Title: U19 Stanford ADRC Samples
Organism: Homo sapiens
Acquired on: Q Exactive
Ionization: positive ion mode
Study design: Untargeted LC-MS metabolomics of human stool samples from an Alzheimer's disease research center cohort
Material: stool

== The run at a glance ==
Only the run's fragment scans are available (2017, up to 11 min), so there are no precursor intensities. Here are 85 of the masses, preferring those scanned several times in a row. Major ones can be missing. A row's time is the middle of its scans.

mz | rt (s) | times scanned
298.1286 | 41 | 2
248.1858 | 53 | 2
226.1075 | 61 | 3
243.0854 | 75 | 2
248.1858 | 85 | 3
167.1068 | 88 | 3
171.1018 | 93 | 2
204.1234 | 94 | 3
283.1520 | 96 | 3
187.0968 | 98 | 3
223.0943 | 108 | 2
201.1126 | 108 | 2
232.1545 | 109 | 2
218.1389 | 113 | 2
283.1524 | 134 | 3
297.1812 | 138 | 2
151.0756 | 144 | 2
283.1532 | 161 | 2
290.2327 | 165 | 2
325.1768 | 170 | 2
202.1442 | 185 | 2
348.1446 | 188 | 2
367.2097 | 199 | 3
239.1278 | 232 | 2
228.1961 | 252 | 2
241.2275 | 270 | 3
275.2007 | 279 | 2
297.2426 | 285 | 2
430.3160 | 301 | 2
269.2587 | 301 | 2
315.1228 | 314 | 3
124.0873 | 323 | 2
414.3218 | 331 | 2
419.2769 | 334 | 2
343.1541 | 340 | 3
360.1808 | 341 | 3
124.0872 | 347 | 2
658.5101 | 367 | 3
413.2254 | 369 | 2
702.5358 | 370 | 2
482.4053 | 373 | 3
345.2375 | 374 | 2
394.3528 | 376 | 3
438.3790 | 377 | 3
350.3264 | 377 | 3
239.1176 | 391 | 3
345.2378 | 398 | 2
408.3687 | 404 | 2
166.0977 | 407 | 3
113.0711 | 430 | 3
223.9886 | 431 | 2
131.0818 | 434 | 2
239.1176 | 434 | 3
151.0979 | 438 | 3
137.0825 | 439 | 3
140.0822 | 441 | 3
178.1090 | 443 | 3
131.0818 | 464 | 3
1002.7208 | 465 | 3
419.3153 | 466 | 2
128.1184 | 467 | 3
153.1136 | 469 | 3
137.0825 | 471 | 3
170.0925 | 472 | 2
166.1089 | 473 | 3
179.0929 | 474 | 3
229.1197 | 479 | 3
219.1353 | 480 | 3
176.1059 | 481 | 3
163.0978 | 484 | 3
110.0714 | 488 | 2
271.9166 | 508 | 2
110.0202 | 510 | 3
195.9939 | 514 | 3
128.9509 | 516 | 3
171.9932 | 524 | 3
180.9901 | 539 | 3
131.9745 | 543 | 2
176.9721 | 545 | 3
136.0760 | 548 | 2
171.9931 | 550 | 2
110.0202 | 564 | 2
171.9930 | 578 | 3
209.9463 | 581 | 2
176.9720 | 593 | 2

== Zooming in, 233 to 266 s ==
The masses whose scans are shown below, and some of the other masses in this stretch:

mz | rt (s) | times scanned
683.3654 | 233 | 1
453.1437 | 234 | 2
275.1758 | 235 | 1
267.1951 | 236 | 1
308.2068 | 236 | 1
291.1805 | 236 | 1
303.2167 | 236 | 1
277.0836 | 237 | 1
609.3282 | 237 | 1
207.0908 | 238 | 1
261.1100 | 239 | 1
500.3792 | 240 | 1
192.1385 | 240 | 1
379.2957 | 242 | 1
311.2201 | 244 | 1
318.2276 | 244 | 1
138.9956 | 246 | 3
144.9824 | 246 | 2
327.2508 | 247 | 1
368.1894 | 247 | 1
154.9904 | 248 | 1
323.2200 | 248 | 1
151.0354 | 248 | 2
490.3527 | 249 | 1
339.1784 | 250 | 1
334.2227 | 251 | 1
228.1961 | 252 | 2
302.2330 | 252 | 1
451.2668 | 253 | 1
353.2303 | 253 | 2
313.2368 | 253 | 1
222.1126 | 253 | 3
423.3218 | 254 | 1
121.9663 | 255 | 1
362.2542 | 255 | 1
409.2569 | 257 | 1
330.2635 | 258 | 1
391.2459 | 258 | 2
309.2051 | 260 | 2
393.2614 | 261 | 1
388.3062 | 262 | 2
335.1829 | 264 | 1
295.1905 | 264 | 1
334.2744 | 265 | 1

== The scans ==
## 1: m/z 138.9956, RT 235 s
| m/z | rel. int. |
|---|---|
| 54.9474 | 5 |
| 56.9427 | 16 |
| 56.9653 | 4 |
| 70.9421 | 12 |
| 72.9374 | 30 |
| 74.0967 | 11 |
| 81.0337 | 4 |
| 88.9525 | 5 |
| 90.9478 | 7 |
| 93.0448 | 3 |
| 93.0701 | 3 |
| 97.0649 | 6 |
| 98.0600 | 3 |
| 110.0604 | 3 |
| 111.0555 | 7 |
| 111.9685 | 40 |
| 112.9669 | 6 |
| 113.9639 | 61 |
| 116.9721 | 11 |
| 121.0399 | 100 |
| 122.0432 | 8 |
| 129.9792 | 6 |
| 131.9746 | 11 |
Reads as inorganic or metal-containing ion. (p = 0.80)

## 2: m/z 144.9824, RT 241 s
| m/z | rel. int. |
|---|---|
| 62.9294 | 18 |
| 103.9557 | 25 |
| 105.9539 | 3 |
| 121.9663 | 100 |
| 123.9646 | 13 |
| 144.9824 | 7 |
Reads as inorganic or metal-containing ion. (p = 0.80)

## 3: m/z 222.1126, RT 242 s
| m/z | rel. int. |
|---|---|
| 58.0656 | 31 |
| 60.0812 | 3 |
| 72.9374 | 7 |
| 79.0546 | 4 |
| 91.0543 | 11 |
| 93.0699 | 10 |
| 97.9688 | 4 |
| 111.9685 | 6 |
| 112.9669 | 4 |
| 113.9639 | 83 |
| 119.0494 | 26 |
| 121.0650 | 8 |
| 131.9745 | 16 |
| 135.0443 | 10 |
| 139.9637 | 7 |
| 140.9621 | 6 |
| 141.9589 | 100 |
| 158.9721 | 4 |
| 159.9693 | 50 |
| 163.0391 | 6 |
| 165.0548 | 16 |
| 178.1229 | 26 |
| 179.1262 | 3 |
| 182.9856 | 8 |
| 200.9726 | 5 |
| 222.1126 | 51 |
Tentative composition C12H16NO3+. Some main peaks are unassigned, so the spectrum may be mixed.

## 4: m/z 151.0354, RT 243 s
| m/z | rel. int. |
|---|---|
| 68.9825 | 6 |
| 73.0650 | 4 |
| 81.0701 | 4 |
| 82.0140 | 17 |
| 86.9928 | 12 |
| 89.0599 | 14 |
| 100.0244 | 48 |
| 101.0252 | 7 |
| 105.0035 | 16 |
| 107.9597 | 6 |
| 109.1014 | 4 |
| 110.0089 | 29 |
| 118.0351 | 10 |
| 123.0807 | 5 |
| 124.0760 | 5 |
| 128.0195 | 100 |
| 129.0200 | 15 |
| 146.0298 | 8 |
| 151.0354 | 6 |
Probably not a sample metabolite as such: magnesium adduct ion, MgC5H7N2O2+. (p = 0.79)

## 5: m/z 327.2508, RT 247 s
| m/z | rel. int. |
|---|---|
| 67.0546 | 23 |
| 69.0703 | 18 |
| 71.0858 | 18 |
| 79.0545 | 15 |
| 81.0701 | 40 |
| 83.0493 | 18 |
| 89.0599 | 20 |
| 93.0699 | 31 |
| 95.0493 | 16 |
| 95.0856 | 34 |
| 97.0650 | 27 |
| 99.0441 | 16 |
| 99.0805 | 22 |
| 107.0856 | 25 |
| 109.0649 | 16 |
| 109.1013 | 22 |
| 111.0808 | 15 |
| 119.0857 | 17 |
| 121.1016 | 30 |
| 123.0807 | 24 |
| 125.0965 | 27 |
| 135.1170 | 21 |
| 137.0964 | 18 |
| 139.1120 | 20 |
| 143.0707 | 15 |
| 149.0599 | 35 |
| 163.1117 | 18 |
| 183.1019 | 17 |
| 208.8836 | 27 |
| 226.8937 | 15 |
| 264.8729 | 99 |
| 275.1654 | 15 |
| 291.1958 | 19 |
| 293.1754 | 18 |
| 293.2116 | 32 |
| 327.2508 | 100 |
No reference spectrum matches. No formula scored well. Fragments with one fitting formula: 125.0965 C8H13O+, 123.0807 C8H11O+, 121.1016 C9H13+, 119.0857 C9H11+, 111.0808 C7H11O+, 109.1013 C8H13+, 109.0649 C7H9O+, 107.0856 C8H11+, 99.0805 C6H11O+, 99.0441 C5H7O2+, 97.0650 C6H9O+, 95.0856 C7H11+, 95.0493 C6H7O+, 93.0699 C7H9+, 89.0599 C4H9O2+, 83.0493 C5H7O+, 81.0701 C6H9+, 79.0545 C6H7+, 71.0858 C5H11+, 69.0703 C5H9+, 67.0546 C5H7+. Possible markers: 89.0599 (polyethylene glycol unit).

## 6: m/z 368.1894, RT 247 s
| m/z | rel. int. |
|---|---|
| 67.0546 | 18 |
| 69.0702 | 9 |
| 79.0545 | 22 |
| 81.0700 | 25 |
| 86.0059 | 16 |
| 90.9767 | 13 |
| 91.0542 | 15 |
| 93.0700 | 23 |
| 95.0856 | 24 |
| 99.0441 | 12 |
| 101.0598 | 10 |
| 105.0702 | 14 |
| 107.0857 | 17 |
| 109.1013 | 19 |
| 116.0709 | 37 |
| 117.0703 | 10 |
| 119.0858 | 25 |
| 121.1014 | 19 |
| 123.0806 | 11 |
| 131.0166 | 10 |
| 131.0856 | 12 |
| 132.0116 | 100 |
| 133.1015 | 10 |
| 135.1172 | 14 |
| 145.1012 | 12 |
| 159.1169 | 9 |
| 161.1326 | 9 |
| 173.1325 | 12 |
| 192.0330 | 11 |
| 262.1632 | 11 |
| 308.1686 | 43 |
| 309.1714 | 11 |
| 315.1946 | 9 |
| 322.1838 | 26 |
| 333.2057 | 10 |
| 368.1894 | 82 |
Likely formula C19H29NO4S ([M+H]+, ion C19H30NO4S+). (p = 0.88).
Fragment ions: 67.0546 C5H7+; 69.0702 C5H9+; 79.0545 C6H7+; 81.0700 C6H9+; 86.0059 C3H4NS+; 91.0542 C7H7+; 93.0700 C7H9+; 95.0856 C7H11+; 99.0441 C5H7O2+; 101.0598 C5H9O2+; 105.0702 C8H9+; 107.0857 C8H11+; 109.1013 C8H13+; 116.0709 C5H10NO2+; 117.0703 C9H9+; 119.0858 C9H11+; 121.1014 C9H13+; 123.0806 C8H11O+; 131.0166 C5H7O2S+; 131.0856 C10H11+; 132.0116 C4H6NO2S+; 133.1015 C10H13+; 135.1172 C10H15+; 145.1012 C11H13+; 159.1169 C12H15+; 161.1326 C12H17+; 173.1325 C13H17+; 192.0330 C6H10NO4S+; 262.1632 C16H24NS+; 308.1686 C17H26NO2S+; 322.1838 C18H28NO2S+; 368.1894 precursor

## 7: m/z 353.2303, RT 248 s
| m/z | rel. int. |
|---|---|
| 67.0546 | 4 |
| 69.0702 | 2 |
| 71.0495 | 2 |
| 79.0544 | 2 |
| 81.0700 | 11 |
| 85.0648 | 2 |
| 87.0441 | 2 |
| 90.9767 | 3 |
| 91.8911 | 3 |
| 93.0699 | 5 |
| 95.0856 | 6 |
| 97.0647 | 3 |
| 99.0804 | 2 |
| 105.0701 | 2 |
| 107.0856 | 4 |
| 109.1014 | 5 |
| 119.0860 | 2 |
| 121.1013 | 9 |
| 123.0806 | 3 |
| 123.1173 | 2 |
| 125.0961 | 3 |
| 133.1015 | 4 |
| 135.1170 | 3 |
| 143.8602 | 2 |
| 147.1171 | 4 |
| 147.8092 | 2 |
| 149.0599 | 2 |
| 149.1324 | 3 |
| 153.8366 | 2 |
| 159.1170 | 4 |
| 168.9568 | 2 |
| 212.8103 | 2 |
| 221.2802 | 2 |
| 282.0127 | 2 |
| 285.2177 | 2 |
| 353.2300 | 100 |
Tentative composition C18H34NaO5+. This scan alone may not settle the call. (p = 0.74).
Fragment ions: 67.0546 C5H7+; 69.0702 C5H9+; 71.0495 C4H7O+; 79.0544 C6H7+; 81.0700 C6H9+; 85.0648 C5H9O+; 87.0441 C4H7O2+; 93.0699 C7H9+; 95.0856 C7H11+; 97.0647 C6H9O+; 99.0804 C6H11O+; 105.0701 C8H9+; 107.0856 C8H11+; 109.1014 C8H13+; 119.0860 C9H11+; 121.1013 C9H13+; 123.0806 C8H11O+; 123.1173 C9H15+; 125.0961 C8H13O+; 133.1015 C10H13+; 135.1170 C10H15+; 147.1171 C11H15+; 149.0599 C9H9O2+; 149.1324 C11H17+; 159.1170 C12H15+; 353.2300 precursor

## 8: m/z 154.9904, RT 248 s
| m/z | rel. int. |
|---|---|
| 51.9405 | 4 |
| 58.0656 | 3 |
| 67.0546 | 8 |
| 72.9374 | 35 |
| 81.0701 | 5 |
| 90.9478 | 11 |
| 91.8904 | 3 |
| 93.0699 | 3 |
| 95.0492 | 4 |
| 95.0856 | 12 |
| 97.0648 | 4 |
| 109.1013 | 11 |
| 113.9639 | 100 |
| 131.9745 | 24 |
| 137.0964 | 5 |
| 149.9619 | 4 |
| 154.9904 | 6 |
Probably not a sample metabolite as such: iron adduct ion, FeC4H7N2O+. (p = 0.96)

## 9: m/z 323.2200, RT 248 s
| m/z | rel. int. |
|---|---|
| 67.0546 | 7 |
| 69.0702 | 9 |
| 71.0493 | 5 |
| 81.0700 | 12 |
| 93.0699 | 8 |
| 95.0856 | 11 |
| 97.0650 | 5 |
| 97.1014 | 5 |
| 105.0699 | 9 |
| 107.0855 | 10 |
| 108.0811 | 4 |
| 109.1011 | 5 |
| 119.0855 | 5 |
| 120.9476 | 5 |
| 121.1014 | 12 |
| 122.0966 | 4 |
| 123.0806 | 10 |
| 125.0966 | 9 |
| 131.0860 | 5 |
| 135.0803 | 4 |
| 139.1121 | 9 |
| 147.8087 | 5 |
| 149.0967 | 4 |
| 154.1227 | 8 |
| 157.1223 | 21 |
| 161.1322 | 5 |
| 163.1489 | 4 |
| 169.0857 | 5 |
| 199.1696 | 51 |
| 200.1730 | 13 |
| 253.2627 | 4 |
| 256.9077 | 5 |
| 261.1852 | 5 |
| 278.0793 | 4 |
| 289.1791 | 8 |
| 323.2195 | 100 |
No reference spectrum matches. No formula scored well. Fragments with one fitting formula: 161.1322 C12H17+, 157.1223 C9H17O2+, 139.1121 C9H15O+, 135.0803 C9H11O+, 125.0966 C8H13O+, 123.0806 C8H11O+, 122.0966 C8H12N+, 121.1014 C9H13+, 119.0855 C9H11+, 109.1011 C8H13+, 108.0811 C7H10N+, 107.0855 C8H11+, 105.0699 C8H9+, 97.1014 C7H13+, 97.0650 C6H9O+, 95.0856 C7H11+, 93.0699 C7H9+, 81.0700 C6H9+, 71.0493 C4H7O+, 69.0702 C5H9+, 67.0546 C5H7+.

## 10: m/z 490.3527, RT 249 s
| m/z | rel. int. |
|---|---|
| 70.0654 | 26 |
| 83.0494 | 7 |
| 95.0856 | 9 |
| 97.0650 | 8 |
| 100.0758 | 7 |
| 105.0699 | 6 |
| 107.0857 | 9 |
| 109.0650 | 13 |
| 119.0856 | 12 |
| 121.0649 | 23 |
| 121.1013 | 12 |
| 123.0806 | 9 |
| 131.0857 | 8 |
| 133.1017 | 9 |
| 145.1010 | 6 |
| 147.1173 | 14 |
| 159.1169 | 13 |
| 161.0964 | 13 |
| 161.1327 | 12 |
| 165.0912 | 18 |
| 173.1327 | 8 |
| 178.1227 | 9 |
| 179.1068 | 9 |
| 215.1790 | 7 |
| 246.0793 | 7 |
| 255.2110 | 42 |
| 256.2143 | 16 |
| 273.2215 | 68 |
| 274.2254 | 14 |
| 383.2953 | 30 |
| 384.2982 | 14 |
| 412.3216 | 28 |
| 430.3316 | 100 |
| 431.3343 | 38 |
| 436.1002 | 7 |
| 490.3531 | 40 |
Likely formula C29H47NO5 ([M+H]+, ion C29H48NO5+). (p = 0.89). Class: Steroids and steroid derivatives.
Fragment ions: 70.0654 C4H8N+; 83.0494 C5H7O+; 95.0856 C7H11+; 97.0650 C6H9O+; 100.0758 C5H10NO+; 105.0699 C8H9+; 107.0857 C8H11+; 109.0650 C7H9O+; 119.0856 C9H11+; 121.0649 C8H9O+; 121.1013 C9H13+; 123.0806 C8H11O+; 131.0857 C10H11+; 133.1017 C10H13+; 145.1010 C11H13+; 147.1173 C11H15+; 159.1169 C12H15+; 161.0964 C11H13O+; 161.1327 C12H17+; 165.0912 C10H13O2+; 173.1327 C13H17+; 178.1227 C11H16NO+; 179.1068 C11H15O2+; 215.1790 C16H23+; 255.2110 C19H27+; 273.2215 C19H29O+; 383.2953 C26H39O2+; 412.3216 C27H42NO2+; 430.3316 C27H44NO3+; 490.3531 precursor
Ranked candidates for C29H47NO5 [M+H]+: CC(=O)OC1CC(CO)CNC12OC1CC3C4CCC5CC(O)CCC5(C)C4CCC3(C)C1C2C (in silico), p=0.15; CC(=O)OC1CCC2(C)C(CCC3C2CCC2(C)C3CC3OC4(NCC(CO)CC4O)C(C)C32)C1 (in silico), p=0.03; other, p=0.82

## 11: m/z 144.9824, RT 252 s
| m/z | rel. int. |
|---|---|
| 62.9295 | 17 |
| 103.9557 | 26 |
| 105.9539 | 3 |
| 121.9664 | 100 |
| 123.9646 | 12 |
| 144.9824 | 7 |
Reads as inorganic or metal-containing ion. (p = 0.80)

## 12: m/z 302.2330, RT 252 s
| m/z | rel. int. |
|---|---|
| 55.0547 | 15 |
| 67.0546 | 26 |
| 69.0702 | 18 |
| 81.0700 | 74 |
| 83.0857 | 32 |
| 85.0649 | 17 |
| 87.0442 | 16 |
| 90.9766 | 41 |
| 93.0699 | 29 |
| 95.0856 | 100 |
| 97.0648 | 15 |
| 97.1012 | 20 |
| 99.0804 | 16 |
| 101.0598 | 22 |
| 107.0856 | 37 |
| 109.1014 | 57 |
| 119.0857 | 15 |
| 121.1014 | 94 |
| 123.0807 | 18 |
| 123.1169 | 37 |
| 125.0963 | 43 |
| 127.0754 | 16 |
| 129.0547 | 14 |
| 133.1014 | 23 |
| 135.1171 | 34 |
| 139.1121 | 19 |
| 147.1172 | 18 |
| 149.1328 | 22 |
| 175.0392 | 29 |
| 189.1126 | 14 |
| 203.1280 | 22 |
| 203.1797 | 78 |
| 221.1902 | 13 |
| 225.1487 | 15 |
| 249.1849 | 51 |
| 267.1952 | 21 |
Likely formula C16H28O4 ([M+NH4]+, ion C16H32NO4+). (p = 0.95).
Fragment ions: 55.0547 C4H7+; 67.0546 C5H7+; 69.0702 C5H9+; 81.0700 C6H9+; 83.0857 C6H11+; 85.0649 C5H9O+; 87.0442 C4H7O2+; 93.0699 C7H9+; 95.0856 C7H11+; 97.0648 C6H9O+; 97.1012 C7H13+; 99.0804 C6H11O+; 101.0598 C5H9O2+; 107.0856 C8H11+; 109.1014 C8H13+; 119.0857 C9H11+; 121.1014 C9H13+; 123.0807 C8H11O+; 123.1169 C9H15+; 125.0963 C8H13O+; 127.0754 C7H11O2+; 129.0547 C6H9O3+; 133.1014 C10H13+; 135.1171 C10H15+; 139.1121 C9H15O+; 147.1172 C11H15+; 149.1328 C11H17+; 189.1126 C9H17O4+; 203.1280 C10H19O4+; 203.1797 C15H23+; 221.1902 C15H25O+; 225.1487 C13H21O3+; 249.1849 C16H25O2+; 267.1952 C16H27O3+

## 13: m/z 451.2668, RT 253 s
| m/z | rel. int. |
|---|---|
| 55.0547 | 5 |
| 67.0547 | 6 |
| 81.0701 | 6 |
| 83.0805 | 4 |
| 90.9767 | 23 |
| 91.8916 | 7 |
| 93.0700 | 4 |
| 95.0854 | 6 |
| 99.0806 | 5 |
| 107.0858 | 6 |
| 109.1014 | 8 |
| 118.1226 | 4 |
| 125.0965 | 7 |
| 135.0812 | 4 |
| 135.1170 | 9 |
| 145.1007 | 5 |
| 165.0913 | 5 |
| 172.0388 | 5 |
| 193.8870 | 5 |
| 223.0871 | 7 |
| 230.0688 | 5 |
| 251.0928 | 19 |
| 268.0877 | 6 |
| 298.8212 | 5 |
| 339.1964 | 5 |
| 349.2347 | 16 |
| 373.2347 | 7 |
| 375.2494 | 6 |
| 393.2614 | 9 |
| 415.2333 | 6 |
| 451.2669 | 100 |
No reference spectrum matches. No formula scored well. Fragments with one fitting formula: 135.1170 C10H15+, 135.0812 C9H11O+, 125.0965 C8H13O+, 118.1226 C6H16NO+, 109.1014 C8H13+, 107.0858 C8H11+, 99.0806 C6H11O+, 95.0854 C7H11+, 93.0700 C7H9+, 81.0701 C6H9+, 67.0547 C5H7+, 55.0547 C4H7+.

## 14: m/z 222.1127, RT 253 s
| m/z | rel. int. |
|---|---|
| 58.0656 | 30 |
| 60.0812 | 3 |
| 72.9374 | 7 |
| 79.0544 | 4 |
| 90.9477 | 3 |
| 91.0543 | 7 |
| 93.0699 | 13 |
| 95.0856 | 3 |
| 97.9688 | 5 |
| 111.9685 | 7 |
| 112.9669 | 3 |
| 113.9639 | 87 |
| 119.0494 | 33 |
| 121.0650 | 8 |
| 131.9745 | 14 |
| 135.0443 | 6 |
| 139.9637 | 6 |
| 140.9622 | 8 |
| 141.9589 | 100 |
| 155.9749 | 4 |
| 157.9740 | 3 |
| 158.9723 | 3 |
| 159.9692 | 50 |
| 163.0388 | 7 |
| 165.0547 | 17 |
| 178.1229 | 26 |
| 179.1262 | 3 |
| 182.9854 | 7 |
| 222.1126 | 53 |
Tentative composition C12H16NO3+. Some main peaks are unassigned, so the spectrum may be mixed.

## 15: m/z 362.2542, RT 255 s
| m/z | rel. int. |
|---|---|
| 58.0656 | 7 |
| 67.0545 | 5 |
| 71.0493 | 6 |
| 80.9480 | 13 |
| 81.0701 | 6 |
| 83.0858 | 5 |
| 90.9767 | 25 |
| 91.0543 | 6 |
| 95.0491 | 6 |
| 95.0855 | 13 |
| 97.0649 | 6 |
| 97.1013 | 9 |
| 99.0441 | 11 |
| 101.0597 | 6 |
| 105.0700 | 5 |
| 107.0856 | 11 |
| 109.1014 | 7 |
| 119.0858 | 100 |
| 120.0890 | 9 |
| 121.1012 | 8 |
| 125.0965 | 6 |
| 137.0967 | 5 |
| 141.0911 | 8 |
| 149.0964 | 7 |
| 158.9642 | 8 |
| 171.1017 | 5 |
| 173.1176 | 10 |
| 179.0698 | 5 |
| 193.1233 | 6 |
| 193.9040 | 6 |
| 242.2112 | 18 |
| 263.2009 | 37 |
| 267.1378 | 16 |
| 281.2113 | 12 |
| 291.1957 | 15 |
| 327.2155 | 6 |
Tentative composition C18H36NO6+. (p = 0.58).
Fragment ions: 67.0545 C5H7+; 71.0493 C4H7O+; 81.0701 C6H9+; 83.0858 C6H11+; 91.0543 C7H7+; 95.0491 C6H7O+; 95.0855 C7H11+; 97.0649 C6H9O+; 97.1013 C7H13+; 99.0441 C5H7O2+; 101.0597 C5H9O2+; 105.0700 C8H9+; 107.0856 C8H11+; 109.1014 C8H13+; 119.0858 C9H11+; 121.1012 C9H13+; 125.0965 C8H13O+; 137.0967 C9H13O+; 141.0911 C8H13O2+; 149.0964 C10H13O+; 171.1017 C9H15O3+; 173.1176 C9H17O3+; 179.0698 C10H11O3+; 193.1233 C12H17O2+; 242.2112 C14H28NO2+; 263.2009 C17H27O2+; 281.2113 C17H29O3+; 291.1957 C18H27O3+
Ranked candidates for C18H32O6 [M+NH4]+: delta14-10-PhytoF, CCC(O)C=CC1OC(C(O)CCCCCCCC(=O)O)CC1O, p=0.18; delta14-9-PhytoF, CCC(O)C=CC(O)C1CC(O)C(CCCCCCCC(=O)O)O1, p=0.13; FA 18:2+4O, CCC(O)C1CC(O)C(C=CC(O)CCCCCCCC(=O)O)O1, p=0.09; delta10-13-PhytoF, CCC1OC(C(O)C=CC(O)CCCCCCCC(=O)O)CC1O, p=0.05; other, p=0.55

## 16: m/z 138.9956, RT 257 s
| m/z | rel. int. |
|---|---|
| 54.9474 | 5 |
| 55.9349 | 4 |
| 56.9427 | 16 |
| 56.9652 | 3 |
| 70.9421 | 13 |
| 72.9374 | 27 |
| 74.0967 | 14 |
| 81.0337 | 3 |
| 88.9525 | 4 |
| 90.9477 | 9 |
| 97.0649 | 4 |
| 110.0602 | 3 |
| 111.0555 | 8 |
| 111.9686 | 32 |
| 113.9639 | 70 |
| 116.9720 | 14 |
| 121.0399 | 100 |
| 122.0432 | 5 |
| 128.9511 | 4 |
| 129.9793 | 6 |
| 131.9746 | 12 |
Reads as inorganic or metal-containing ion. (p = 0.80)

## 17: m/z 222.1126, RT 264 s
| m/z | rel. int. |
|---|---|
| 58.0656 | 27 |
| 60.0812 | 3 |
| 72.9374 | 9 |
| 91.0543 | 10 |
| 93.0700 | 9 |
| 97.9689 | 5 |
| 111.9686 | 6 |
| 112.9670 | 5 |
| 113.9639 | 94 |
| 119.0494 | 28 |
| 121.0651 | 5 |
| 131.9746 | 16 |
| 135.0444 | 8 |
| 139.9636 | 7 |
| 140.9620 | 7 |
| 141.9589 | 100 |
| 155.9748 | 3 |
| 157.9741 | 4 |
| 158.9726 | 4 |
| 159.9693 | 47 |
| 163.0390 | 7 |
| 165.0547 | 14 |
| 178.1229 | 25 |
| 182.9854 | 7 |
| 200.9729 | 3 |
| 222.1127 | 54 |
Tentative composition C12H16NO3+. Some main peaks are unassigned, so the spectrum may be mixed.

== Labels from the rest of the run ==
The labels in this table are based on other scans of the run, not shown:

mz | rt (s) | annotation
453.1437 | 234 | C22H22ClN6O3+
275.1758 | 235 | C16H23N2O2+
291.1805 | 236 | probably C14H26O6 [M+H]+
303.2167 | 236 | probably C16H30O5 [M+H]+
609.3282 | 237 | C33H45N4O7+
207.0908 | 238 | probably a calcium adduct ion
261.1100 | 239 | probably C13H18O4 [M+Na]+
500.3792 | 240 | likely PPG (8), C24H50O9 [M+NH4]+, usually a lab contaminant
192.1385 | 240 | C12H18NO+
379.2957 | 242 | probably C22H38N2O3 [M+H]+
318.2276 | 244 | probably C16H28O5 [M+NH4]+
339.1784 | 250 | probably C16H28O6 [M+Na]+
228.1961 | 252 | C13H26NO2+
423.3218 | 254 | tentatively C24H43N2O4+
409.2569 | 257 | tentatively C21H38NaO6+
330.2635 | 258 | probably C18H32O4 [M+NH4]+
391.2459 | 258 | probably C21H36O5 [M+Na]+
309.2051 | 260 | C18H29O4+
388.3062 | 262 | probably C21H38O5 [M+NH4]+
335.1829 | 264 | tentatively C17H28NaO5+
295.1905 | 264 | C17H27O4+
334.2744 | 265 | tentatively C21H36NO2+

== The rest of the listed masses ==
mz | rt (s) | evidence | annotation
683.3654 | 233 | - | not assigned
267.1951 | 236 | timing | probably [M+H-2H2O]+ of the molecule that gives 303.2167 (C16H30O5)
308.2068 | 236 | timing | probably [M+NH4]+ of the molecule that gives 291.1805 (C14H26O6)
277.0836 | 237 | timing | probably [M+K]+ of the molecule that gives 261.1100 (C13H18O4)
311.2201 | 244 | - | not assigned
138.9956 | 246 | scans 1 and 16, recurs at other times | probably an inorganic or metal-containing ion (perhaps background, or a peak's tail)
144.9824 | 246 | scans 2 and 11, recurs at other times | probably an inorganic or metal-containing ion (perhaps background, or a peak's tail)
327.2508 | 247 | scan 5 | not assigned
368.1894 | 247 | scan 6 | probably C19H29NO4S [M+H]+
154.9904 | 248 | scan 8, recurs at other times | probably an iron adduct ion (perhaps background, or a peak's tail)
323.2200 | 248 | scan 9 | not assigned
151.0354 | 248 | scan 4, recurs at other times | probably a magnesium adduct ion (perhaps background, or a peak's tail)
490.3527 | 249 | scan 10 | probably C29H47NO5 [M+H]+
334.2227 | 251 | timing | probably [M+NH4]+ of the molecule that gives 339.1784 (C16H28O6)
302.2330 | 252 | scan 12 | probably C16H28O4 [M+NH4]+
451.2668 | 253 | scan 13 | not assigned
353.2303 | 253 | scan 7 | tentatively C18H34NaO5+
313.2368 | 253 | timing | probably [M+H]+ of the molecule that gives 330.2635 (C18H32O4)
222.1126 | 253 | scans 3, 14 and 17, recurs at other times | tentatively C12H16NO3+ (the spectrum may be mixed) (perhaps background, or a peak's tail)
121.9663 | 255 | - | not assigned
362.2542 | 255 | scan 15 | tentatively C18H36NO6+
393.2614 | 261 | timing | probably [M+Na]+ of the molecule that gives 388.3062 (C21H38O5)

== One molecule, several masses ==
- At 236 s, 2 masses probably come from one molecule, C14H26O6: 291.1805 [M+H]+ and 308.2068 [M+NH4]+.
- At 236 s, 2 masses probably come from one molecule, C16H30O5: 303.2167 [M+H]+ and 267.1951 [M+H-2H2O]+.
- At 239 s, 2 masses probably come from one molecule, C13H18O4: 261.1100 [M+Na]+ and 277.0836 [M+K]+.
- At 250 s, 2 masses probably come from one molecule, C16H28O6: 339.1784 [M+Na]+ and 334.2227 [M+NH4]+.
- At 258 s, 2 masses probably come from one molecule, C18H32O4: 330.2635 [M+NH4]+ and 313.2368 [M+H]+.
- At 262 s, 2 masses probably come from one molecule, C21H38O5: 388.3062 [M+NH4]+ and 393.2614 [M+Na]+.